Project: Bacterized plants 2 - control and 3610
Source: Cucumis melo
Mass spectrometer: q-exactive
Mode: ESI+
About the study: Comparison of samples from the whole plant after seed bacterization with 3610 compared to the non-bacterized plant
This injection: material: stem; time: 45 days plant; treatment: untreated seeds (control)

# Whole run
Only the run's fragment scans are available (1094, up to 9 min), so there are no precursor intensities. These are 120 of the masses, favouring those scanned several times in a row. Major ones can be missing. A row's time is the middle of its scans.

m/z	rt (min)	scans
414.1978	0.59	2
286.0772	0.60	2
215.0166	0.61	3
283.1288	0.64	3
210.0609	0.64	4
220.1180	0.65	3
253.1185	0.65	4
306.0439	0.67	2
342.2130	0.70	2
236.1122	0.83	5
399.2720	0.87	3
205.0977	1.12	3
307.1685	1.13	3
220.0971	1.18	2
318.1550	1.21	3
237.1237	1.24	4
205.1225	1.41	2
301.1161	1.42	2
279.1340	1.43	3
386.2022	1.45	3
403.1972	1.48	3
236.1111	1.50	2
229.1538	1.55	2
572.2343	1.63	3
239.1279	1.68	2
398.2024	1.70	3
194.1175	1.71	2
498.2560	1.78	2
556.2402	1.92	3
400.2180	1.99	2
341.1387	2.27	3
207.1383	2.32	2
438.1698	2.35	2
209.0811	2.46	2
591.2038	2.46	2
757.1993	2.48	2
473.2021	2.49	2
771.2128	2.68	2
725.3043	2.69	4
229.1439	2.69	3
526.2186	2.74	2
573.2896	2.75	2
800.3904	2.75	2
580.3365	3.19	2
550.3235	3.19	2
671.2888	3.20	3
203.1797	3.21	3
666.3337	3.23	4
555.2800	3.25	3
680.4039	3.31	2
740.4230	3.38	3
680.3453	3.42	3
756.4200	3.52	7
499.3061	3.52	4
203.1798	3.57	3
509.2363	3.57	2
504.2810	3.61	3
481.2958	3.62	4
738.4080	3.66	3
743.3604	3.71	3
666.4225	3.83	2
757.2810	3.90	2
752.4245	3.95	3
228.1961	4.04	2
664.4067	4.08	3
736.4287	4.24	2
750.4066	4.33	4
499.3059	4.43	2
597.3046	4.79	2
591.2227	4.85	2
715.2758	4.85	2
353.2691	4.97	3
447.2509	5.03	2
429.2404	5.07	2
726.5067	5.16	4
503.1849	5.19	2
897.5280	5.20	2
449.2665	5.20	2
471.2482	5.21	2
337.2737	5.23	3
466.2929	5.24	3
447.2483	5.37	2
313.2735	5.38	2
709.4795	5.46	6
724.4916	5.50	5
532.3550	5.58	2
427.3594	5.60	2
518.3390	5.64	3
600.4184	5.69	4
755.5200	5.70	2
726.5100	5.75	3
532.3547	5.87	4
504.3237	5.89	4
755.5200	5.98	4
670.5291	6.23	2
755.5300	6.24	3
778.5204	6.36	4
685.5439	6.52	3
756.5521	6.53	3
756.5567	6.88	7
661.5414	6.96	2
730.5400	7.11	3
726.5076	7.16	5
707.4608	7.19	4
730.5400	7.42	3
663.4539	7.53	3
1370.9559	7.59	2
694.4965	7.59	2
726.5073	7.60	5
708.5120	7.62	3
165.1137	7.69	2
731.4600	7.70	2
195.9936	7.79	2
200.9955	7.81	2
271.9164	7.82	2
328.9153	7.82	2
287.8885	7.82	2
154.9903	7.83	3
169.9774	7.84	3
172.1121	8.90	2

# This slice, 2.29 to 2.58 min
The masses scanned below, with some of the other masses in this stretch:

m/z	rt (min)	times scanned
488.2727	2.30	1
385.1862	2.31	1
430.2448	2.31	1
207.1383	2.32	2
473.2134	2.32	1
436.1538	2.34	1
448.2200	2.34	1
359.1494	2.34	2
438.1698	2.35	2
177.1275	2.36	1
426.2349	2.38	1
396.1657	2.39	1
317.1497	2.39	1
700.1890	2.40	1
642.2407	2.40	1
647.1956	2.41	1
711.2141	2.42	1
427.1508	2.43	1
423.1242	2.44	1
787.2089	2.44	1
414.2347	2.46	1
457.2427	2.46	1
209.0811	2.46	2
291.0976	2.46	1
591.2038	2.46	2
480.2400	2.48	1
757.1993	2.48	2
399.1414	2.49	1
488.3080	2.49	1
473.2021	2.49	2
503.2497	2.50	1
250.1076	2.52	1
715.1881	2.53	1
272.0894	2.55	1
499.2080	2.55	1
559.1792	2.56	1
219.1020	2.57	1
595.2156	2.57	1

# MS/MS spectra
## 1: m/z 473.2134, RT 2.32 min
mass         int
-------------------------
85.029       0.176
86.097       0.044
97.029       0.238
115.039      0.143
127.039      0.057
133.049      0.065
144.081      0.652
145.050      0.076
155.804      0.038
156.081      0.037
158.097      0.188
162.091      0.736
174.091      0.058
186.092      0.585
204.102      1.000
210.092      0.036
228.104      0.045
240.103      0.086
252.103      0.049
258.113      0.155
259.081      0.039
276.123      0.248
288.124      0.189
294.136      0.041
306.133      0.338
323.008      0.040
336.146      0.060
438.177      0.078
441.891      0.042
Likely formula C21H29NO10 ([M+NH4]+, ion C21H33N2O10+). (p = 0.97).
Peaks:
  438.177 = C21H28NO9+ loss of H2O + NH3
  336.146 = C17H22NO6+ loss of C4H11NO4
  306.133 = C16H20NO5+ loss of C5H13NO5
  276.123 = C15H18NO4+ loss of C6H15NO6
  258.113 = C15H16NO3+
  252.103 = C16H14NO2+
  240.103 = C15H14NO2+
  204.102 = C12H14NO2+
  186.092 = C12H12NO+
  174.091 = C11H12NO+
  162.091 = C10H12NO+
  158.097 = C11H12N+
  145.050 = C6H9O4+
  144.081 = C10H10N+
  133.049 = C5H9O4+
  127.039 = C6H7O3+
  115.039 = C5H7O3+
  97.029 = C5H5O2+
  86.097 = C5H12N+
  85.029 = C4H5O2+

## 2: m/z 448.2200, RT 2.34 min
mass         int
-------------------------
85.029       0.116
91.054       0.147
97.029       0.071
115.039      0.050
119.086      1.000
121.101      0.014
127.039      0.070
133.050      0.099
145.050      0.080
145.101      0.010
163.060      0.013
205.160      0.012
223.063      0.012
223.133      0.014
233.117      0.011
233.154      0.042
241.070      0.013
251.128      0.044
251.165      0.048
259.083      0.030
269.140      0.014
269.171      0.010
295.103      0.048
Level 3: related to the [M+NH4]+ ion of Rosarin, OCC1OC(OCC2OC(OCC=Cc3ccccc3)C(O)C(O)C2O)C(O)C1O, with +H2 (+2.0157 Da). Ion C20H34NO10+, neutral C20H30O10. The link is tentative.
Peaks:
  251.128 = C14H19O4+ loss of C6H15NO6
  233.117 = C14H17O3+
  163.060 = C6H11O5+
  145.050 = C6H9O4+
  133.050 = C5H9O4+
  127.039 = C6H7O3+
  119.086 = C9H11+
  97.029 = C5H5O2+
  91.054 = C7H7+
  85.029 = C4H5O2+

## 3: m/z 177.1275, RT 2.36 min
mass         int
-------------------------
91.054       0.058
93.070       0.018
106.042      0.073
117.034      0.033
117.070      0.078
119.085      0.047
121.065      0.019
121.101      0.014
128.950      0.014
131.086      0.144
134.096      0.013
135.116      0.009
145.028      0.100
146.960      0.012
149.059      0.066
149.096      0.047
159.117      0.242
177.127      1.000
Ion formula C12H17O+; adduct and structure open. (p = 1.00).
Peaks:
  177.127 = precursor
  159.117 = C12H15+ loss of H2O
  149.096 = C10H13O+ loss of C2H4
  131.086 = C10H11+ loss of C2H6O
  121.101 = C9H13+ loss of C3H4O
  121.065 = C8H9O+ loss of C4H8
  119.085 = C9H11+ loss of C3H6O
  117.070 = C9H9+ loss of C3H8O
  106.042 = C7H6O+•
  93.070 = C7H9+ loss of C5H8O
  91.054 = C7H7+ loss of C5H10O

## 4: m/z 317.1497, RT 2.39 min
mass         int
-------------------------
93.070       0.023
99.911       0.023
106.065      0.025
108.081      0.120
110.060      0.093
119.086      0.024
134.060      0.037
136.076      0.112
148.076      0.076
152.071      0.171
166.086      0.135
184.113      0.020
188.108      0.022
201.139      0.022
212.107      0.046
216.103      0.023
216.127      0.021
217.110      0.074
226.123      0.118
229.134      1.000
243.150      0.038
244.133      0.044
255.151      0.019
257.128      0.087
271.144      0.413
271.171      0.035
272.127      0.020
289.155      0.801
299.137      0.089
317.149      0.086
Ion formula C17H21N2O4+; adduct and structure open. (p = 1.00).
Peaks:
  317.149 = precursor
  289.155 = C16H21N2O3+ loss of CO
  271.144 = C16H19N2O2+ loss of CH2O2
  257.128 = C15H17N2O2+ loss of C2H4O2
  244.133 = C15H18NO2+ loss of C2H3NO2
  229.134 = C14H17N2O+ loss of C3H4O3
  226.123 = C15H16NO+ loss of C2H5NO3
  212.107 = C14H14NO+ loss of C3H7NO3
  166.086 = C9H12NO2+ loss of C8H9NO2
  152.071 = C8H10NO2+ loss of C9H11NO2
  148.076 = C9H10NO+ loss of C8H11NO3
  136.076 = C8H10NO+ loss of C9H11NO3
  110.060 = C6H8NO+
  108.081 = C7H10N+

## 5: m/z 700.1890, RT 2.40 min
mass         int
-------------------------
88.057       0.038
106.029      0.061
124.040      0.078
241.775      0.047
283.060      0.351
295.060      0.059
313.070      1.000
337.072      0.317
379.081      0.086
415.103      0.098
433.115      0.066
Ion formula probably C33H34NO16+. (p = 0.83).
Peaks:
  433.115 = C21H21O10+
  415.103 = C21H19O9+
  379.081 = C21H15O7+
  337.072 = C19H13O6+
  313.070 = C17H13O6+
  295.060 = C17H11O5+
  283.060 = C16H11O5+
  124.040 = C6H6NO2+
  106.029 = C6H4NO+

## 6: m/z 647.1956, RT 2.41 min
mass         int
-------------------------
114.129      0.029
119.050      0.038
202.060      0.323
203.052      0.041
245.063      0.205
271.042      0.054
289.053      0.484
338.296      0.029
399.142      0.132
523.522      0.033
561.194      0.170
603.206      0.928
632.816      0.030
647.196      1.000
Likely formula C29H36O15 ([M+Na]+, ion C29H36NaO15+). (p = 0.99).
Peaks:
  647.196 = precursor
  603.206 = C28H36NaO13+ loss of CO2
  561.194 = C26H34NaO12+ loss of C3H2O3
  399.142 = C20H24NaO7+
  289.053 = C9H14NaO9+
  271.042 = C9H12NaO8+
  245.063 = C8H14NaO7+
  203.052 = C6H12NaO6+
  202.060 = C10H11NaO3+•
  119.050 = C8H7O+
Structure candidates for C29H36O15 [M+Na]+, most likely first:
  COc1cc(C(OC2OC(COC(=O)CC(=O)O)C(O)C(O)C2O)C(CO)Oc2ccc(C=CCO)cc2OC)ccc1O (in silico) (17%)
  other (83%)

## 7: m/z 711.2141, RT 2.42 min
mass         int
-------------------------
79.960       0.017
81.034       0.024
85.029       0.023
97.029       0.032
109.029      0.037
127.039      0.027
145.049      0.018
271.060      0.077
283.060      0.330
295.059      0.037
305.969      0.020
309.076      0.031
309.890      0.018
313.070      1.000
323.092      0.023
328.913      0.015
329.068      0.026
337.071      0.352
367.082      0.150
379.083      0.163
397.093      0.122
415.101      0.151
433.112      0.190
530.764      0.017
Tentatively CC1OC(OC2C(c3c(OC4OCC(O)C(O)C4O)cc4oc(-c5ccc(O)cc5)cc(=O)c4c3O)OC(CO)C(O)C2O)C(O)C(O)C1O or a related isomer (C32H38O18, [M+H]+). (p = 0.53).
Peaks:
  433.112 = C21H21O10+
  415.101 = C21H19O9+
  397.093 = C21H17O8+
  379.083 = C21H15O7+
  367.082 = C20H15O7+
  337.071 = C19H13O6+
  313.070 = C17H13O6+
  283.060 = C16H11O5+
  271.060 = C15H11O5+

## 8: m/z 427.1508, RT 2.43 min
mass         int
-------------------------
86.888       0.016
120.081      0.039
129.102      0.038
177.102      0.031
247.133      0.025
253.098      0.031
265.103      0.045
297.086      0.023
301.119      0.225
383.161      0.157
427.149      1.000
Losses from the precursor: CO2 to 383.161. Fragments with one fitting formula: 120.081 C8H10N+. Possible markers: 120.081 (phenylalanine immonium). Ranked ion formulas (unconfirmed): C22H23N2O7+, score 0.43.

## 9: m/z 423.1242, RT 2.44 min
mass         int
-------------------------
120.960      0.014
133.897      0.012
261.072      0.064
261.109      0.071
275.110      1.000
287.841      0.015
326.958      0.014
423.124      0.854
Ranked ion formulas (unconfirmed): C15H23N2O12+, score 0.47; C18H24NaO10+, score 0.09.

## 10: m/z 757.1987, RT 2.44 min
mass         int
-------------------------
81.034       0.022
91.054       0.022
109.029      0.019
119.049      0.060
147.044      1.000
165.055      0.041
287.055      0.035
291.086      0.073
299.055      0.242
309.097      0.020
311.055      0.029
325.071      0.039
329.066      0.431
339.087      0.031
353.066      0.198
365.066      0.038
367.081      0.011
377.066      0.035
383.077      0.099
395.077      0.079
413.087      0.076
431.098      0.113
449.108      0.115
[M+H]+ of C36H36O18. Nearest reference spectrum Isoorientin-2''-O-(6'''-(E)-P-coumaroyl)-glucoside, O=C(C=Cc1ccc(O)cc1)OCC1OC(OC2C(c3c(O)cc4oc(-c5ccc(O)c(O)c5)cc(=O)c4c3O)OC(CO)C(O)C2O)C(O)C(O)C1O; the fit is partial, so an isomer is as likely.
Peaks:
  449.108 = C21H21O11+
  413.087 = C21H17O9+
  383.077 = C20H15O8+
  377.066 = C21H13O7+
  367.081 = C20H15O7+
  353.066 = C19H13O7+
  329.066 = C17H13O7+
  309.097 = C15H17O7+
  299.055 = C16H11O6+
  291.086 = C15H15O6+
  287.055 = C15H11O6+
  165.055 = C9H9O3+
  147.044 = C9H7O2+

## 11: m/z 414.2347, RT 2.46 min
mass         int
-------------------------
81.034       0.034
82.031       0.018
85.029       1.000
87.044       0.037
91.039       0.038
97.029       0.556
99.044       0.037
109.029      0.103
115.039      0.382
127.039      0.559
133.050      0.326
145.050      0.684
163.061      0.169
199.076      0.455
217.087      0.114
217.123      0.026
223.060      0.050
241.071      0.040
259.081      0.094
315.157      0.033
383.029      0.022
Likely formula C17H32O10 ([M+NH4]+, ion C17H36NO10+). (p = 0.99). Likely class: Fatty Acyls.
Peaks:
  223.060 = C11H11O5+
  217.087 = C13H13O3+
  199.076 = C13H11O2+
  163.061 = C6H11O5+
  145.050 = C6H9O4+
  133.050 = C5H9O4+
  127.039 = C6H7O3+
  115.039 = C5H7O3+
  109.029 = C6H5O2+
  97.029 = C5H5O2+
  85.029 = C4H5O2+

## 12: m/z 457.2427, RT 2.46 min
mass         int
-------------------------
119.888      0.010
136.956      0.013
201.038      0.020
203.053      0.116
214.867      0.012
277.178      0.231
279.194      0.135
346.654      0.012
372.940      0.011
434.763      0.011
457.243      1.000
Likely formula C21H38O9 ([M+Na]+, ion C21H38NaO9+). (p = 0.98).
Peaks:
  457.243 = precursor
  279.194 = C15H28NaO3+ loss of C6H10O6
  277.178 = C15H26NaO3+ loss of C6H12O6
  203.053 = C6H12NaO6+
  201.038 = C6H10NaO6+

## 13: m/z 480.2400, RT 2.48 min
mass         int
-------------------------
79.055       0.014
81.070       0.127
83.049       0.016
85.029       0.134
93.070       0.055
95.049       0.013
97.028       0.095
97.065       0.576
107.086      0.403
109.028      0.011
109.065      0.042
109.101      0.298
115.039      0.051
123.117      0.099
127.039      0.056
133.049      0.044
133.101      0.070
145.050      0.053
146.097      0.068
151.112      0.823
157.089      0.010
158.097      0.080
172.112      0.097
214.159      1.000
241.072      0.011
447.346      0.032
Fragments with one fitting formula: 172.112 C12H14N+, 158.097 C11H12N+, 151.112 C10H15O+, 146.097 C10H12N+, 133.101 C10H13+, 127.039 C6H7O3+, 123.117 C9H15+, 115.039 C5H7O3+, 109.101 C8H13+, 107.086 C8H11+, 97.065 C6H9O+, 93.070 C7H9+, 85.029 C4H5O2+, 81.070 C6H9+. Ranked ion formulas (unconfirmed): C28H34NO6+, score 0.24.

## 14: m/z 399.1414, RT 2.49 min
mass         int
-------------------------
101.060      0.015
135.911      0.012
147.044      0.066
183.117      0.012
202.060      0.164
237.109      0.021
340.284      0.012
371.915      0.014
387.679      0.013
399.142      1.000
Likely formula C20H24O7 ([M+Na]+, ion C20H24NaO7+). (p = 0.97).
Peaks:
  399.142 = precursor
  237.109 = C11H18NaO4+ loss of C9H6O3
  202.060 = C10H11NaO3+•
  183.117 = C14H15+
  147.044 = C9H7O2+
  101.060 = C5H9O2+
Structure candidates for C20H24O7 [M+Na]+, most likely first:
  COc1cc(C(O)C(CO)Oc2ccc(C=CCO)cc2OC)ccc1O (43%)
  other (57%)

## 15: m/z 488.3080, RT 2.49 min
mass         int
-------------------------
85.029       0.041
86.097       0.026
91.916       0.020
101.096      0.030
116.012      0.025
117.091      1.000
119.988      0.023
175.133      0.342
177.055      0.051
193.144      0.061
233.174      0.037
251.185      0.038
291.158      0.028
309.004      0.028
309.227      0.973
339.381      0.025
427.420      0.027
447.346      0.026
Likely formula C21H42O11 ([M+NH4]+, ion C21H46NO11+). (p = 0.99).
Peaks:
  309.227 = C15H33O6+ loss of C6H13NO5
  193.144 = C9H21O4+
  177.055 = C10H9O3+
  175.133 = C9H19O3+
  117.091 = C6H13O2+
  85.029 = C4H5O2+
Structure candidates for C21H42O11 [M+NH4]+, most likely first:
  CC(O)COC(C)COC(C)COC(C)COC(C)COC1OC(CO)C(O)C(O)C1O (in silico) (9%)
  CC(CO)OCC(C)OCC(C)OCC(C)OCC(C)OC1OC(CO)C(O)C(O)C1O (in silico) (9%)
  other (82%)

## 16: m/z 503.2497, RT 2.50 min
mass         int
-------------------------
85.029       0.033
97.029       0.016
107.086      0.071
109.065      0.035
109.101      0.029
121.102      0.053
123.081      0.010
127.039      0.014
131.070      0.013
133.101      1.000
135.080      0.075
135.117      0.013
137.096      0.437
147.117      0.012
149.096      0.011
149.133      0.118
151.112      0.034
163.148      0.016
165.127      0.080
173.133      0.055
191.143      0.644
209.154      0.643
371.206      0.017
Ion formula C24H39O11+; adduct and structure open. (p = 1.00).
Peaks:
  209.154 = C13H21O2+
  191.143 = C13H19O+
  173.133 = C13H17+
  165.127 = C11H17O+
  149.133 = C11H17+
  137.096 = C9H13O+
  135.080 = C9H11O+
  133.101 = C10H13+
  121.102 = C9H13+
  107.086 = C8H11+

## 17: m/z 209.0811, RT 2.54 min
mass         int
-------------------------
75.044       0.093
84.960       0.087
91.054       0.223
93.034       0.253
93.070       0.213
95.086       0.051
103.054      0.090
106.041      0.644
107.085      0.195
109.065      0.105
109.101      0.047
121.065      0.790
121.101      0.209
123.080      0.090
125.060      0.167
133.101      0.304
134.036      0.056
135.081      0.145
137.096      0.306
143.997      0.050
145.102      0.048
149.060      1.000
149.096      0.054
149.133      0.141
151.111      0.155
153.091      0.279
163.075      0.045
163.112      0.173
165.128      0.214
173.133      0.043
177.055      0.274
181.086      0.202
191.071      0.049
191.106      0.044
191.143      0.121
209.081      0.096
Ion formula C11H13O4+; adduct and structure open. (p = 1.00).
Peaks:
  209.081 = precursor
  191.071 = C11H11O3+ loss of H2O
  181.086 = C10H13O3+ loss of CO
  177.055 = C10H9O3+ loss of CH4O
  163.075 = C10H11O2+ loss of CH2O2
  153.091 = C9H13O2+ loss of C2O2
  149.060 = C9H9O2+ loss of C2H4O2
  137.096 = C9H13O+ loss of C2O3
  135.081 = C9H11O+ loss of C2H2O3
  125.060 = C7H9O2+ loss of C4H4O2
  123.080 = C8H11O+ loss of C3H2O3
  121.101 = C9H13+ loss of C2O4
  121.065 = C8H9O+ loss of C3H4O3
  109.101 = C8H13+ loss of C3O4
  109.065 = C7H9O+ loss of C4H4O3
  107.085 = C8H11+ loss of C3H2O4
  106.041 = C7H6O+•
  103.054 = C8H7+ loss of C3H6O4
  95.086 = C7H11+ loss of C4H2O4
  93.070 = C7H9+ loss of C4H4O4
  93.034 = C6H5O+ loss of C5H8O3
  91.054 = C7H7+ loss of C4H6O4
  75.044 = C3H7O2+ loss of C8H6O2

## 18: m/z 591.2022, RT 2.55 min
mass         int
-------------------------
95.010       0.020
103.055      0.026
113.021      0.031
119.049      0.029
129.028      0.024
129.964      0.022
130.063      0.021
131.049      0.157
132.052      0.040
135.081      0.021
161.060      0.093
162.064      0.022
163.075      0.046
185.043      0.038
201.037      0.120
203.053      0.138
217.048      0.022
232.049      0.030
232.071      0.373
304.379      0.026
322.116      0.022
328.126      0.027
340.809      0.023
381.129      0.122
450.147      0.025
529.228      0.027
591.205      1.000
Tentatively Guaiacylglycerol beta-sinapyl ether 7-O-glucoside, COc1cc(C(OC2OC(CO)C(O)C(O)C2O)C(CO)Oc2c(OC)cc(C=CCO)cc2OC)ccc1O or a related isomer (C27H36O13, [M+Na]+). (p = 0.63).
Peaks:
  591.205 = precursor
  381.129 = C20H22NaO6+
  232.071 = C11H13NaO4+•
  217.048 = C10H10NaO4+
  203.053 = C6H12NaO6+
  201.037 = C6H10NaO6+
  185.043 = C6H10NaO5+
  163.075 = C10H11O2+
  161.060 = C10H9O2+
  135.081 = C9H11O+
  131.049 = C9H7O+
  119.049 = C8H7O+
  113.021 = C3H6NaO3+
  103.055 = C8H7+
  95.010 = C3H4NaO2+

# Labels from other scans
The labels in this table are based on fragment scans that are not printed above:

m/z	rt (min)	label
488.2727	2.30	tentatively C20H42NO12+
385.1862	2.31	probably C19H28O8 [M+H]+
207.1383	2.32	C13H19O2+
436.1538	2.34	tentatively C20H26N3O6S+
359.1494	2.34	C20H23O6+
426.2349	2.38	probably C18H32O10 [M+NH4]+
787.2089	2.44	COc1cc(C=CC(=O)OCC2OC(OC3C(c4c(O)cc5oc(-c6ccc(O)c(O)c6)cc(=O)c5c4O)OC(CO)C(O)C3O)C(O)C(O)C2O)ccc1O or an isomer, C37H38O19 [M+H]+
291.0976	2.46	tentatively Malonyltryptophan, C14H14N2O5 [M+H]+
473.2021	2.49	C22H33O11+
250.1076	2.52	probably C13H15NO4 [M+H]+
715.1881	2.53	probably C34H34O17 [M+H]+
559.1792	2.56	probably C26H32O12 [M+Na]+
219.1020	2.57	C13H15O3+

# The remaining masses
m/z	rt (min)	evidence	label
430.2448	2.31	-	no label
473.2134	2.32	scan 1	probably C21H29NO10 [M+NH4]+
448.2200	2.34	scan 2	probably C20H30O10 [M+NH4]+
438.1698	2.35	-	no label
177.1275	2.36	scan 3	C12H17O+
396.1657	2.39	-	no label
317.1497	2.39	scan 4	C17H21N2O4+
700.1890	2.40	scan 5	tentatively C33H34NO16+
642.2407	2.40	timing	probably [M+NH4]+ of the molecule that gives 647.1956 (C29H36O15)
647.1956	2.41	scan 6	probably C29H36O15 [M+Na]+
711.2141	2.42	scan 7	tentatively CC1OC(OC2C(c3c(OC4OCC(O)C(O)C4O)cc4oc(-c5ccc(O)cc5)cc(=O)c4c3O)OC(CO)C(O)C2O)C(O)C(O)C1O or an isomer, C32H38O18 [M+H]+
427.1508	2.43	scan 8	no label
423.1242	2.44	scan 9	no label
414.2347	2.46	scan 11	probably C17H32O10 [M+NH4]+
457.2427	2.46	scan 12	probably C21H38O9 [M+Na]+
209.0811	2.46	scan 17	C11H13O4+
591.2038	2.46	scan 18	tentatively Guaiacylglycerol beta-sinapyl ether 7-O-glucoside or an isomer, C27H36O13 [M+Na]+
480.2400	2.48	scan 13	no label
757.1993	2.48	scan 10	tentatively Isoorientin-2''-O-(6'''-(E)-P-coumaroyl)-glucoside or an isomer, C36H36O18 [M+H]+
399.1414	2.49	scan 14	probably C20H24O7 [M+Na]+
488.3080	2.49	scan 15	probably C21H42O11 [M+NH4]+
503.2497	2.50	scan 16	C24H39O11+
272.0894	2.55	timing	probably [M+Na]+ of the molecule that gives 250.1076 (C13H15NO4)
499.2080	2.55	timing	probably [2M+H]+ of the molecule that gives 250.1076 (C13H15NO4)
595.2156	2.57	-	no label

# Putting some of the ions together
- At 2.41 min, 2 masses probably come from one molecule, C29H36O15: 647.1956 [M+Na]+ and 642.2407 [M+NH4]+.
- At 2.52 min, 3 masses probably come from one molecule, C13H15NO4: 250.1076 [M+H]+, 272.0894 [M+Na]+ and 499.2080 [2M+H]+.